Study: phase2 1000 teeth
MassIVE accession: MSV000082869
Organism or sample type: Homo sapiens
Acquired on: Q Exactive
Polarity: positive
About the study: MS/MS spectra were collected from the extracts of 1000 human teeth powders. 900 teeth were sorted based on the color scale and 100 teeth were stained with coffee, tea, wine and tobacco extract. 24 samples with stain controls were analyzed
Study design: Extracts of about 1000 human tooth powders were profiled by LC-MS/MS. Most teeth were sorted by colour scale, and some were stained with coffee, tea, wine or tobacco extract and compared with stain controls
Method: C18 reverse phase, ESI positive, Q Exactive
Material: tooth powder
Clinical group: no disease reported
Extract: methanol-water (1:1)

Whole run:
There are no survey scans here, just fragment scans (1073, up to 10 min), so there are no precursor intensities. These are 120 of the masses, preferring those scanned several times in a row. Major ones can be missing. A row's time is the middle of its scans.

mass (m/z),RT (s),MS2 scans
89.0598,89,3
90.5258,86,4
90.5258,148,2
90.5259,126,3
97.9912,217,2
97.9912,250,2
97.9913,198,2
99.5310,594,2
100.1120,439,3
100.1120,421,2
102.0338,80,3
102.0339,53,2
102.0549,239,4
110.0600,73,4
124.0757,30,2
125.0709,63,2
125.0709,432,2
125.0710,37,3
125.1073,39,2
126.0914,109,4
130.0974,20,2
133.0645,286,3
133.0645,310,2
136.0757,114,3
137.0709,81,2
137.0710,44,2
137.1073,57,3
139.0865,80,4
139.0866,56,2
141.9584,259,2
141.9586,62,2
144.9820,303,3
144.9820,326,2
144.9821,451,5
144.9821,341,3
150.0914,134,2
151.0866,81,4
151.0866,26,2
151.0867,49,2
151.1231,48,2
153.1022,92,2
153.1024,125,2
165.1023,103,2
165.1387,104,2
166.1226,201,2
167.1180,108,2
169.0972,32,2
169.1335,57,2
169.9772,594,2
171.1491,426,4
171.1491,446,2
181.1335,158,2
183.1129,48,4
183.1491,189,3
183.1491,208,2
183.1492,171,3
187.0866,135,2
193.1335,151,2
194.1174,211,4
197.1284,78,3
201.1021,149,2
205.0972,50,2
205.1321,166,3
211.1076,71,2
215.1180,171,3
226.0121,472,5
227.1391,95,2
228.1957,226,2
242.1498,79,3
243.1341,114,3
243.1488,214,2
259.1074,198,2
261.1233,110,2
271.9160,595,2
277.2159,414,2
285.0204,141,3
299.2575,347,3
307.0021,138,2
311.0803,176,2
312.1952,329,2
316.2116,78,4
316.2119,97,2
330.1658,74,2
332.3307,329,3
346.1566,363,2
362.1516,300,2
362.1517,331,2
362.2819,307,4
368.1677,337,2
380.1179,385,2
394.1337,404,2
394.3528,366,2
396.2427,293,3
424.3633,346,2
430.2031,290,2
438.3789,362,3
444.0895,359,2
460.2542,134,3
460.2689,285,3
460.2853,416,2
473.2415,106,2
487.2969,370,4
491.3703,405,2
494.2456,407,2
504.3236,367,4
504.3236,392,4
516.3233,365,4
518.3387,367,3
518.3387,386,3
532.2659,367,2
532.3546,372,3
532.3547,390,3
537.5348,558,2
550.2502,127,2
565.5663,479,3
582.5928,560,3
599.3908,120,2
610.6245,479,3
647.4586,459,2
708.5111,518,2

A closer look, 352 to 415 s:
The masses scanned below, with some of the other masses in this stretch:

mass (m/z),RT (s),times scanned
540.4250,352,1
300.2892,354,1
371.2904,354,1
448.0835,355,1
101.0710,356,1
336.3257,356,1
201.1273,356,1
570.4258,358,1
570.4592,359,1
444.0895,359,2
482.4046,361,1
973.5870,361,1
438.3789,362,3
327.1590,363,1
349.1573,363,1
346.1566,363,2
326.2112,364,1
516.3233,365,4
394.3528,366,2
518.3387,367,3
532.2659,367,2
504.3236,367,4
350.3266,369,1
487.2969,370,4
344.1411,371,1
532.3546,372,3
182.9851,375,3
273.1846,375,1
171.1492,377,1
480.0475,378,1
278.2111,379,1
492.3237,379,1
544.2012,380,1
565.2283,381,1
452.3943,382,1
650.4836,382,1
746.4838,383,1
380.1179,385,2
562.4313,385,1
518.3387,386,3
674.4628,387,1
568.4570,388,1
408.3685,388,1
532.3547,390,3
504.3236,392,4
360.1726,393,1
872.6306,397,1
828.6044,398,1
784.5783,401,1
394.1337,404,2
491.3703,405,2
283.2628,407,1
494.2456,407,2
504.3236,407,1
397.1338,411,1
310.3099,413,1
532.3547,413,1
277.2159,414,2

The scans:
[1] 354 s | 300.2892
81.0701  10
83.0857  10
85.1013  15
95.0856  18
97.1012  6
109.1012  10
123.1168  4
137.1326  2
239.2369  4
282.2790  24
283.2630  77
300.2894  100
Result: [M+H]+ of C18H37NO2; probably Palmitoylethanolamide, CCCCCCCCCCCCCCCC(=O)NCCO or a near isomer. (p = 0.76).
Fragment ions:
81.0701 = C6H9+
83.0857 = C6H11+
85.1013 = C6H13+
95.0856 = C7H11+
97.1012 = C7H13+
109.1012 = C8H13+
123.1168 = C9H15+
239.2369 = C16H31O+ loss of C2H7NO
282.2790 = C18H36NO+ loss of H2O
283.2630 = C18H35O2+ loss of NH3
300.2894 = C18H38NO2+ (precursor)

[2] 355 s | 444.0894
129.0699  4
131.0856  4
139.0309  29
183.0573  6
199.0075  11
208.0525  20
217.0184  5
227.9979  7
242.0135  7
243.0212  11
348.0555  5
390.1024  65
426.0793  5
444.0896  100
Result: Small ions: 131.0856 C10H11+, 129.0699 C10H9+.

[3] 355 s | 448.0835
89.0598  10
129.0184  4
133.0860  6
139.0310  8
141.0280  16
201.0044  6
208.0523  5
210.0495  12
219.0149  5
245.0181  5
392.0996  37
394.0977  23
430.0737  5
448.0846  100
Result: Neutral losses: H2O to 430.0737. Small ions: 133.0860 C6H13O3+, 89.0598 C4H9O2+.

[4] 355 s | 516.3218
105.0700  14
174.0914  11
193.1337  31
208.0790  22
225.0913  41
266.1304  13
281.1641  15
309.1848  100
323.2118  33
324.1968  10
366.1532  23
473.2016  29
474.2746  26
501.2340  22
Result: Ion formula probably C32H42N3O3+. (p = 0.81).
Fragment ions:
105.0700 = C8H9+
174.0914 = C11H12NO+
193.1337 = C11H17N2O+
225.0913 = C15H13O2+
266.1304 = C18H18O2+•
281.1641 = C18H21N2O+
309.1848 = C21H25O2+
323.2118 = C21H27N2O+
324.1968 = C21H26NO2+
474.2746 = C29H36N3O3+ loss of C3H6

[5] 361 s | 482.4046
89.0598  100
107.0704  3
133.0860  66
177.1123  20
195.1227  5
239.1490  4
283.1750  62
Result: Ion C25H56NO7+, likely [M+NH4]+ of C25H52O7; structure open. (p = 0.89).
Fragment ions:
195.1227 = C8H19O5+
239.1490 = C10H23O6+
283.1750 = C12H27O7+
Candidates for C25H52O7 [M+NH4]+, with the chance of each:
0.27 CCCCCCCCCCCCCOCCOCCOCCOCCOCCOCCO
0.08 CCCCCCCCCCCC(C)OCCOCCOCCOCCOCCOCCO (in silico)
0.65 none of these

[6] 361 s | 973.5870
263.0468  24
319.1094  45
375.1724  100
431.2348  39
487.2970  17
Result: Ion formula probably C58H87O8P2+. (p = 0.83).
Fragment ions:
263.0468 = C13H12O4P+
319.1094 = C17H20O4P+
375.1724 = C21H28O4P+
431.2348 = C25H36O4P+

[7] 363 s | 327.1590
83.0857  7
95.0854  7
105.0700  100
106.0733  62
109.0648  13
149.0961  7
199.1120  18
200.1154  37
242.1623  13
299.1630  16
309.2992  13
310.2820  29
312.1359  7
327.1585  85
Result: Ion formula probably C20H23O4+. This spectrum alone may not be enough to confirm it.

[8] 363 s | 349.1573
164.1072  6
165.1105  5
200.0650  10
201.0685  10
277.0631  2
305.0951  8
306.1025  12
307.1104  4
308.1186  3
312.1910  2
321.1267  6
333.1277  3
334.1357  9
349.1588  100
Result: Neutral losses: C2H4 to 321.1267, C3H6 to 307.1104. Small ions: 164.1072 C10H14NO+. Ranked ion formulas (unconfirmed): C18H25N2O3S+, score 0.40.

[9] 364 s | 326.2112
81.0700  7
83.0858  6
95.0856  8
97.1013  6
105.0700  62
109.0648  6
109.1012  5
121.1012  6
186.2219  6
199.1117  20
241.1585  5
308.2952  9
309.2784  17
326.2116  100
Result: Ion formula probably C21H28NO2+. (p = 0.81).
Fragment ions:
81.0700 = C6H9+
83.0858 = C6H11+
95.0856 = C7H11+
97.1013 = C7H13+
105.0700 = C8H9+
109.0648 = C7H9O+
109.1012 = C8H13+
121.1012 = C9H13+
199.1117 = C14H15O+
241.1585 = C17H21O+ loss of C4H7NO
326.2116 = C21H28NO2+ (precursor)

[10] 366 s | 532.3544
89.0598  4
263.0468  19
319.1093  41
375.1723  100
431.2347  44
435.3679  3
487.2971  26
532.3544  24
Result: Neutral losses: C2H7N to 487.2971. Ranked ion formulas (unconfirmed): C31H51NO4P+, score 0.75. If right, neutral C31H50NO4P, [M+H]+. Under C31H51NO4P+: assigned ions: 487.2971 C29H44O4P+, 431.2347 C25H36O4P+, 375.1723 C21H28O4P+, 319.1093 C17H20O4P+, 263.0468 C13H12O4P+.

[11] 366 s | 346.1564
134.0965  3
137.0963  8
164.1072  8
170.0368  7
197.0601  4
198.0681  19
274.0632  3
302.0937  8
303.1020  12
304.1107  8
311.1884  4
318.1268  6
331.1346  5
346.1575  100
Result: Ion C20H25ClNO2+, likely [M+H]+ of C20H24ClNO2; structure open. (p = 0.79).
Fragment ions:
134.0965 = C9H12N+
137.0963 = C9H13O+
164.1072 = C10H14NO+
170.0368 = C8H9ClNO+
197.0601 = C13H9O2+
198.0681 = C10H13ClNO+
274.0632 = C15H13ClNO2+ loss of C5H12
302.0937 = C17H17ClNO2+ loss of C3H8
303.1020 = C17H18ClNO2+•
304.1107 = C17H19ClNO2+ loss of C3H6
311.1884 = C20H25NO2+•
318.1268 = C18H21ClNO2+ loss of C2H4
331.1346 = C19H22ClNO2+•
346.1575 = C20H25ClNO2+ (precursor)
Candidates for C20H24ClNO2 [M+H]+, with the chance of each:
0.11 CC1=CC(=O)C(C(C)C)=CC1=Nc1cc(C(C)C)c(O)c(Cl)c1C (in silico)
0.89 none of these

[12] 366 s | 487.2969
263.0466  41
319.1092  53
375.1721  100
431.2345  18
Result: [M+H]+ of C29H43O4P; best candidate, uncertain: CC(C)(C)c1cc2c(c(C(C)(C)C)c1)OP(=O)(O)Oc1c(cc(C(C)(C)C)cc1C(C)(C)C)C2. (p = 0.54).
Fragment ions:
263.0466 = C13H12O4P+
319.1092 = C17H20O4P+
375.1721 = C21H28O4P+
431.2345 = C25H36O4P+ loss of C4H8
Candidates for C29H43O4P [M+H]+, with the chance of each:
0.54 CC(C)(C)c1cc2c(c(C(C)(C)C)c1)OP(=O)(O)Oc1c(cc(C(C)(C)C)cc1C(C)(C)C)C2
0.04 CC(C)(C)c1ccc2c(C(C)(C)C)c1Cc1c(C(C)(C)C)ccc(c1C(C)(C)C)OP(=O)(O)O2
0.04 COP1(=O)Oc2c(cc(C(C)(C)C)cc2C(C)(C)C)-c2cc(C(C)(C)C)cc(C(C)(C)C)c2O1
0.04 CC(C)(C)c1cc2c(c(C(C)(C)C)c1)Cc1c(cc(C(C)(C)C)cc1C(C)(C)C)OP(=O)(O)O2
0.34 none of these

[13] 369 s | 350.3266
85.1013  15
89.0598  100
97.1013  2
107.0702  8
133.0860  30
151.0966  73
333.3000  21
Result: Tentatively 2-[2-(2-tridecoxyethoxy)ethoxy]ethanol, CCCCCCCCCCCCCOCCOCCOCCO or a related isomer (C19H40O4, [M+NH4]+). (p = 0.58). Likely class: Organooxygen compounds.
Fragment ions:
85.1013 = C6H13+
107.0702 = C4H11O3+
151.0966 = C6H15O4+
333.3000 = C19H41O4+ loss of NH3

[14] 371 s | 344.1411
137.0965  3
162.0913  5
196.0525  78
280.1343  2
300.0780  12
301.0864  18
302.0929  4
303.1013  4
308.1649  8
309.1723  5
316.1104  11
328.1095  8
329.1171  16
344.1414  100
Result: Ion formula probably C20H23ClNO2+. Another ion of the same compound would help confirm this. (p = 0.65).
Fragment ions:
137.0965 = C9H13O+
162.0913 = C10H12NO+
196.0525 = C10H11ClNO+
300.0780 = C17H15ClNO2+ loss of C3H8
301.0864 = C17H16ClNO2+•
302.0929 = C17H17ClNO2+ loss of C3H6
308.1649 = C20H22NO2+ loss of HCl
316.1104 = C18H19ClNO2+ loss of C2H4
328.1095 = C19H19ClNO2+ loss of CH4
329.1171 = C19H20ClNO2+•
344.1414 = C20H23ClNO2+ (precursor)

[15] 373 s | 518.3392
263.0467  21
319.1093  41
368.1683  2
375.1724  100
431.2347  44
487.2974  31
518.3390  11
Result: Neutral losses: CH5N to 487.2974. Ranked ion formulas (unconfirmed): C30H49NO4P+, score 0.31.

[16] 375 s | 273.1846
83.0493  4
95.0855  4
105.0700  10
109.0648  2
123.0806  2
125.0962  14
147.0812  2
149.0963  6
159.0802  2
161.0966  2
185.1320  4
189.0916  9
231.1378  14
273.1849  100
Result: Composition C18H25O2+; not identified further. (p = 1.00).
Fragment ions:
83.0493 = C5H7O+
95.0855 = C7H11+
105.0700 = C8H9+
109.0648 = C7H9O+
123.0806 = C8H11O+
125.0962 = C8H13O+
147.0812 = C10H11O+
149.0963 = C10H13O+
159.0802 = C11H11O+
161.0966 = C11H13O+
185.1320 = C14H17+ loss of C4H8O2
189.0916 = C12H13O2+ loss of C6H12
231.1378 = C15H19O2+ loss of C3H6
273.1849 = C18H25O2+ (precursor)

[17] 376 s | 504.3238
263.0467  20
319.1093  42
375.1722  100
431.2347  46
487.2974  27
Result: Elutes with scan 12, and together they fit one molecule, C29H43O4P, as [M+H]+ there and [M+NH4]+ here. [M+NH4]+ of C29H43O4P; best candidate, uncertain: CC(C)(C)c1cc2c(c(C(C)(C)C)c1)OP(=O)(O)Oc1c(cc(C(C)(C)C)cc1C(C)(C)C)C2. (p = 0.63).
Fragment ions:
263.0467 = C13H12O4P+
319.1093 = C17H20O4P+
375.1722 = C21H28O4P+
431.2347 = C25H36O4P+ loss of C4H11N
487.2974 = C29H44O4P+ loss of NH3
Candidates for C29H43O4P [M+NH4]+, with the chance of each:
0.63 CC(C)(C)c1cc2c(c(C(C)(C)C)c1)OP(=O)(O)Oc1c(cc(C(C)(C)C)cc1C(C)(C)C)C2
0.37 none of these

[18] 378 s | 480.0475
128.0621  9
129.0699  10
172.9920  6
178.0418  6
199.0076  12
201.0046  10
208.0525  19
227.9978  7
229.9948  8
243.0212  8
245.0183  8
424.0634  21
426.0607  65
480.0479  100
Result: Likely metal adduct ion. (p = 0.51)

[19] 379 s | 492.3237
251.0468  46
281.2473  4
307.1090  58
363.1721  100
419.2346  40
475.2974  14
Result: [M+NH4]+ of C28H43O4P; best candidate, uncertain: bis(2,4-ditert-butylphenyl) hydrogen phosphate, CC(C)(C)c1ccc(OP(=O)(O)Oc2ccc(C(C)(C)C)cc2C(C)(C)C)c(C(C)(C)C)c1. (p = 0.64). Likely class: Organic phosphoric acids and derivatives.
Fragment ions:
251.0468 = C12H12O4P+
307.1090 = C16H20O4P+
363.1721 = C20H28O4P+
419.2346 = C24H36O4P+ loss of C4H11N
475.2974 = C28H44O4P+ loss of NH3
Candidates for C28H43O4P [M+NH4]+, with the chance of each:
0.64 bis(2,4-ditert-butylphenyl) hydrogen phosphate, CC(C)(C)c1ccc(OP(=O)(O)Oc2ccc(C(C)(C)C)cc2C(C)(C)C)c(C(C)(C)C)c1
0.04 bis(2,6-ditert-butylphenyl) hydrogen phosphate, CC(C)(C)c1cccc(C(C)(C)C)c1OP(=O)(O)Oc1c(C(C)(C)C)cccc1C(C)(C)C
0.03 bis(3,5-ditert-butylphenyl) hydrogen phosphate, CC(C)(C)c1cc(OP(=O)(O)Oc2cc(C(C)(C)C)cc(C(C)(C)C)c2)cc(C(C)(C)C)c1
0.29 none of these

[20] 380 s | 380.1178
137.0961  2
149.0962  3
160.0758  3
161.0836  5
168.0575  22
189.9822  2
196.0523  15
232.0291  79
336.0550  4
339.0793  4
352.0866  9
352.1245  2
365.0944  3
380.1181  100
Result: Neutral losses: C2H4 to 352.0866. Ranked ion formulas (unconfirmed): C14H22NO11+, score 0.65; C20H24Cl2NO2+, score 0.26. Under C14H22NO11+: fragment formulas: 352.0866 C12H18NO11+, 336.0550 C11H14NO11+, 232.0291 C4H10NO10+.

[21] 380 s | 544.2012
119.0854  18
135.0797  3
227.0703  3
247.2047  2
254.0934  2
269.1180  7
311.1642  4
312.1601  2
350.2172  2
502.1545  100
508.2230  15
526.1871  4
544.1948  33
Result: Neutral losses: C3H6 to 502.1545. Ranked ion formulas (unconfirmed): C24H34NO13+, score 0.81. Under C24H34NO13+: assigned ions: 502.1545 C21H28NO13+, 269.1180 C17H17O3+, 119.0854 C9H11+.

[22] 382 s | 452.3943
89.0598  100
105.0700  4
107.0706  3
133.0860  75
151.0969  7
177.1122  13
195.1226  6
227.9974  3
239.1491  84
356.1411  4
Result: [M+NH4]+ of C24H50O6; probably CCCCCCCCCCCCCCOCCOCCOCCOCCOCCO or a near isomer. (p = 0.75). Likely class: Organooxygen compounds.
Fragment ions:
151.0969 = C6H15O4+
195.1226 = C8H19O5+
239.1491 = C10H23O6+

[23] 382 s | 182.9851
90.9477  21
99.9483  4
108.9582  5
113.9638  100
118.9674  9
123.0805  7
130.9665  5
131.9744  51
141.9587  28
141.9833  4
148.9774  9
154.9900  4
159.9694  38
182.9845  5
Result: Likely inorganic or metal-containing ion. (p = 0.80)

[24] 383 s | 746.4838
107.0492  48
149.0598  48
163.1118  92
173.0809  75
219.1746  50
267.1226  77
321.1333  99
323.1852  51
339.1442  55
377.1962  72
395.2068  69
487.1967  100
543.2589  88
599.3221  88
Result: Ion C42H68NO10+, likely [M+NH4]+ of C42H64O10; structure open. (p = 0.88). Likely class: Benzene and substituted derivatives.
Fragment ions:
107.0492 = C7H7O+
149.0598 = C9H9O2+
163.1118 = C11H15O+
173.0809 = C8H13O4+
219.1746 = C15H23O+
267.1226 = C14H19O5+
321.1333 = C17H21O6+
323.1852 = C18H27O5+
339.1442 = C17H23O7+
377.1962 = C21H29O6+
395.2068 = C21H31O7+
Candidates for C42H64O10 [M+NH4]+, with the chance of each:
0.06 CC(C)(C)c1cc(CCC(=O)OCC(CO)(COC(=O)CCO)COC(=O)CCc2cc(C(C)(C)C)c(O)c(C(C)(C)C)c2)cc(C(C)(C)C)c1O (in silico)
0.06 CC(C)(C)c1cc(CCC(=O)OCC(CO)(COCCC(=O)O)COC(=O)CCc2cc(C(C)(C)C)c(O)c(C(C)(C)C)c2)cc(C(C)(C)C)c1O (in silico)
0.88 none of these

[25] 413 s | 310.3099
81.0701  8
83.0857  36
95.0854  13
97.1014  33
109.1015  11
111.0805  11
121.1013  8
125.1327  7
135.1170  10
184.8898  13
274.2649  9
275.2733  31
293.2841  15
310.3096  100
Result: Composition C20H40NO+; not identified further. (p = 1.00).
Fragment ions:
81.0701 = C6H9+
83.0857 = C6H11+
95.0854 = C7H11+
97.1014 = C7H13+
109.1015 = C8H13+
111.0805 = C7H11O+
121.1013 = C9H13+
125.1327 = C9H17+
135.1170 = C10H15+
274.2649 = C20H34+•
275.2733 = C20H35+ loss of H2O + NH3
293.2841 = C20H37O+ loss of NH3
310.3096 = C20H40NO+ (precursor)

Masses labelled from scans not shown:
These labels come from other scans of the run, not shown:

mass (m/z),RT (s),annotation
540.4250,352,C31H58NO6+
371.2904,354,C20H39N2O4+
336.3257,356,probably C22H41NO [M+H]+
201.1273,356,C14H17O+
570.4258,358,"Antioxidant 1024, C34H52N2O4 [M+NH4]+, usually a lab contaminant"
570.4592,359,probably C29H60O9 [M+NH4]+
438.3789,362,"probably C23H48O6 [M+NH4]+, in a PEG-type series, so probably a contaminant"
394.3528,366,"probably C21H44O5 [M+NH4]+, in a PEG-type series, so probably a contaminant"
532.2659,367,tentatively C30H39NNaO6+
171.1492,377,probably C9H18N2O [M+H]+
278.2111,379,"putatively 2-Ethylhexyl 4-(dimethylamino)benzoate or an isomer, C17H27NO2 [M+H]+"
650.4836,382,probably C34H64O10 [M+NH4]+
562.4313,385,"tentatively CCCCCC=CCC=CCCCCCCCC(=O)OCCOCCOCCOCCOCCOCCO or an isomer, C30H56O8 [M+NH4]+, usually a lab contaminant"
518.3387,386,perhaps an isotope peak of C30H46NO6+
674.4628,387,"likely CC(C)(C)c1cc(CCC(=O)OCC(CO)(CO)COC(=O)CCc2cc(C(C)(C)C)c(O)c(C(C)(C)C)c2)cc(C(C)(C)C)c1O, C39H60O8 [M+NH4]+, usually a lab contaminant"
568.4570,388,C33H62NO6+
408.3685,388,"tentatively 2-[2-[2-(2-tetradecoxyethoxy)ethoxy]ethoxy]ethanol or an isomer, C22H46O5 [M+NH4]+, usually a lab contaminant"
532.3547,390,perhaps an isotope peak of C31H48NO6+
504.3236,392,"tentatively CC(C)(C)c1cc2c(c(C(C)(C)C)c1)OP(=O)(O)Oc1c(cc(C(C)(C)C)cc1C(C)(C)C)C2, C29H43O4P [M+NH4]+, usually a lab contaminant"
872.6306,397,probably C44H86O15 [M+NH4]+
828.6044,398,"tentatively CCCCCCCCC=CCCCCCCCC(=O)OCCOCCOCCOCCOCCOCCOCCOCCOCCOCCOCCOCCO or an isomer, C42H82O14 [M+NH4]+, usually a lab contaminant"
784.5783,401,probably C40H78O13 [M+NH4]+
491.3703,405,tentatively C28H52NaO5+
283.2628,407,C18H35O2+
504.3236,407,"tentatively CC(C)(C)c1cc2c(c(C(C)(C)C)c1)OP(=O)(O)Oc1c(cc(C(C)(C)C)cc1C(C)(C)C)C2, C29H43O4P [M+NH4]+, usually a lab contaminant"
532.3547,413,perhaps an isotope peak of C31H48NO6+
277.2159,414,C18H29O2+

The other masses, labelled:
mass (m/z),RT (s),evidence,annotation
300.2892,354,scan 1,"likely Palmitoylethanolamide or an isomer, C18H37NO2 [M+H]+"
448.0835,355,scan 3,not assigned
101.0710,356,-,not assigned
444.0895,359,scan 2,not assigned
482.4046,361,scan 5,"probably C25H52O7 [M+NH4]+, in a PEG-type series, so probably a contaminant"
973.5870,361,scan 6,tentatively C58H87O8P2+
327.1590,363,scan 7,tentatively C20H23O4+
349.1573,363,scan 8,not assigned
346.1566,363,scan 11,probably C20H24ClNO2 [M+H]+
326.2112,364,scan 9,tentatively C21H28NO2+
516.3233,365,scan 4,tentatively C32H42N3O3+
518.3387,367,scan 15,not assigned
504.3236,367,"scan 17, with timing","probably [M+NH4]+ of the molecule that gives 487.2969 (C29H43O4P), usually a lab contaminant"
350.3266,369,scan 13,"tentatively 2-[2-(2-tridecoxyethoxy)ethoxy]ethanol or an isomer, C19H40O4 [M+NH4]+, usually a lab contaminant"
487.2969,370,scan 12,"tentatively CC(C)(C)c1cc2c(c(C(C)(C)C)c1)OP(=O)(O)Oc1c(cc(C(C)(C)C)cc1C(C)(C)C)C2, C29H43O4P [M+H]+, usually a lab contaminant"
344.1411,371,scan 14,tentatively C20H23ClNO2+
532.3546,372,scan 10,not assigned
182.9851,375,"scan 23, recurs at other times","probably an inorganic or metal-containing ion (perhaps background, or a peak's tail)"
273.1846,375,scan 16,C18H25O2+
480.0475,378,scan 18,probably a metal adduct ion
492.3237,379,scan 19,"tentatively bis(2,4-ditert-butylphenyl) hydrogen phosphate, C28H43O4P [M+NH4]+, usually a lab contaminant"
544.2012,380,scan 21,not assigned
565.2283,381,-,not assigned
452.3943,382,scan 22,"likely CCCCCCCCCCCCCCOCCOCCOCCOCCOCCO or an isomer, C24H50O6 [M+NH4]+, usually a lab contaminant"
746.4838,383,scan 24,probably C42H64O10 [M+NH4]+
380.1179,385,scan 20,not assigned
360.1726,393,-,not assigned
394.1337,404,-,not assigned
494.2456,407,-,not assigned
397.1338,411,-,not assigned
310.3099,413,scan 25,C20H40NO+

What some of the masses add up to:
- At 370 s, 2 masses probably come from one molecule, tentatively CC(C)(C)c1cc2c(c(C(C)(C)C)c1)OP(=O)(O)Oc1c(cc(C(C)(C)C)cc1C(C)(C)C)C2 (C29H43O4P), usually a lab contaminant: 487.2969 [M+H]+ and 504.3236 [M+NH4]+.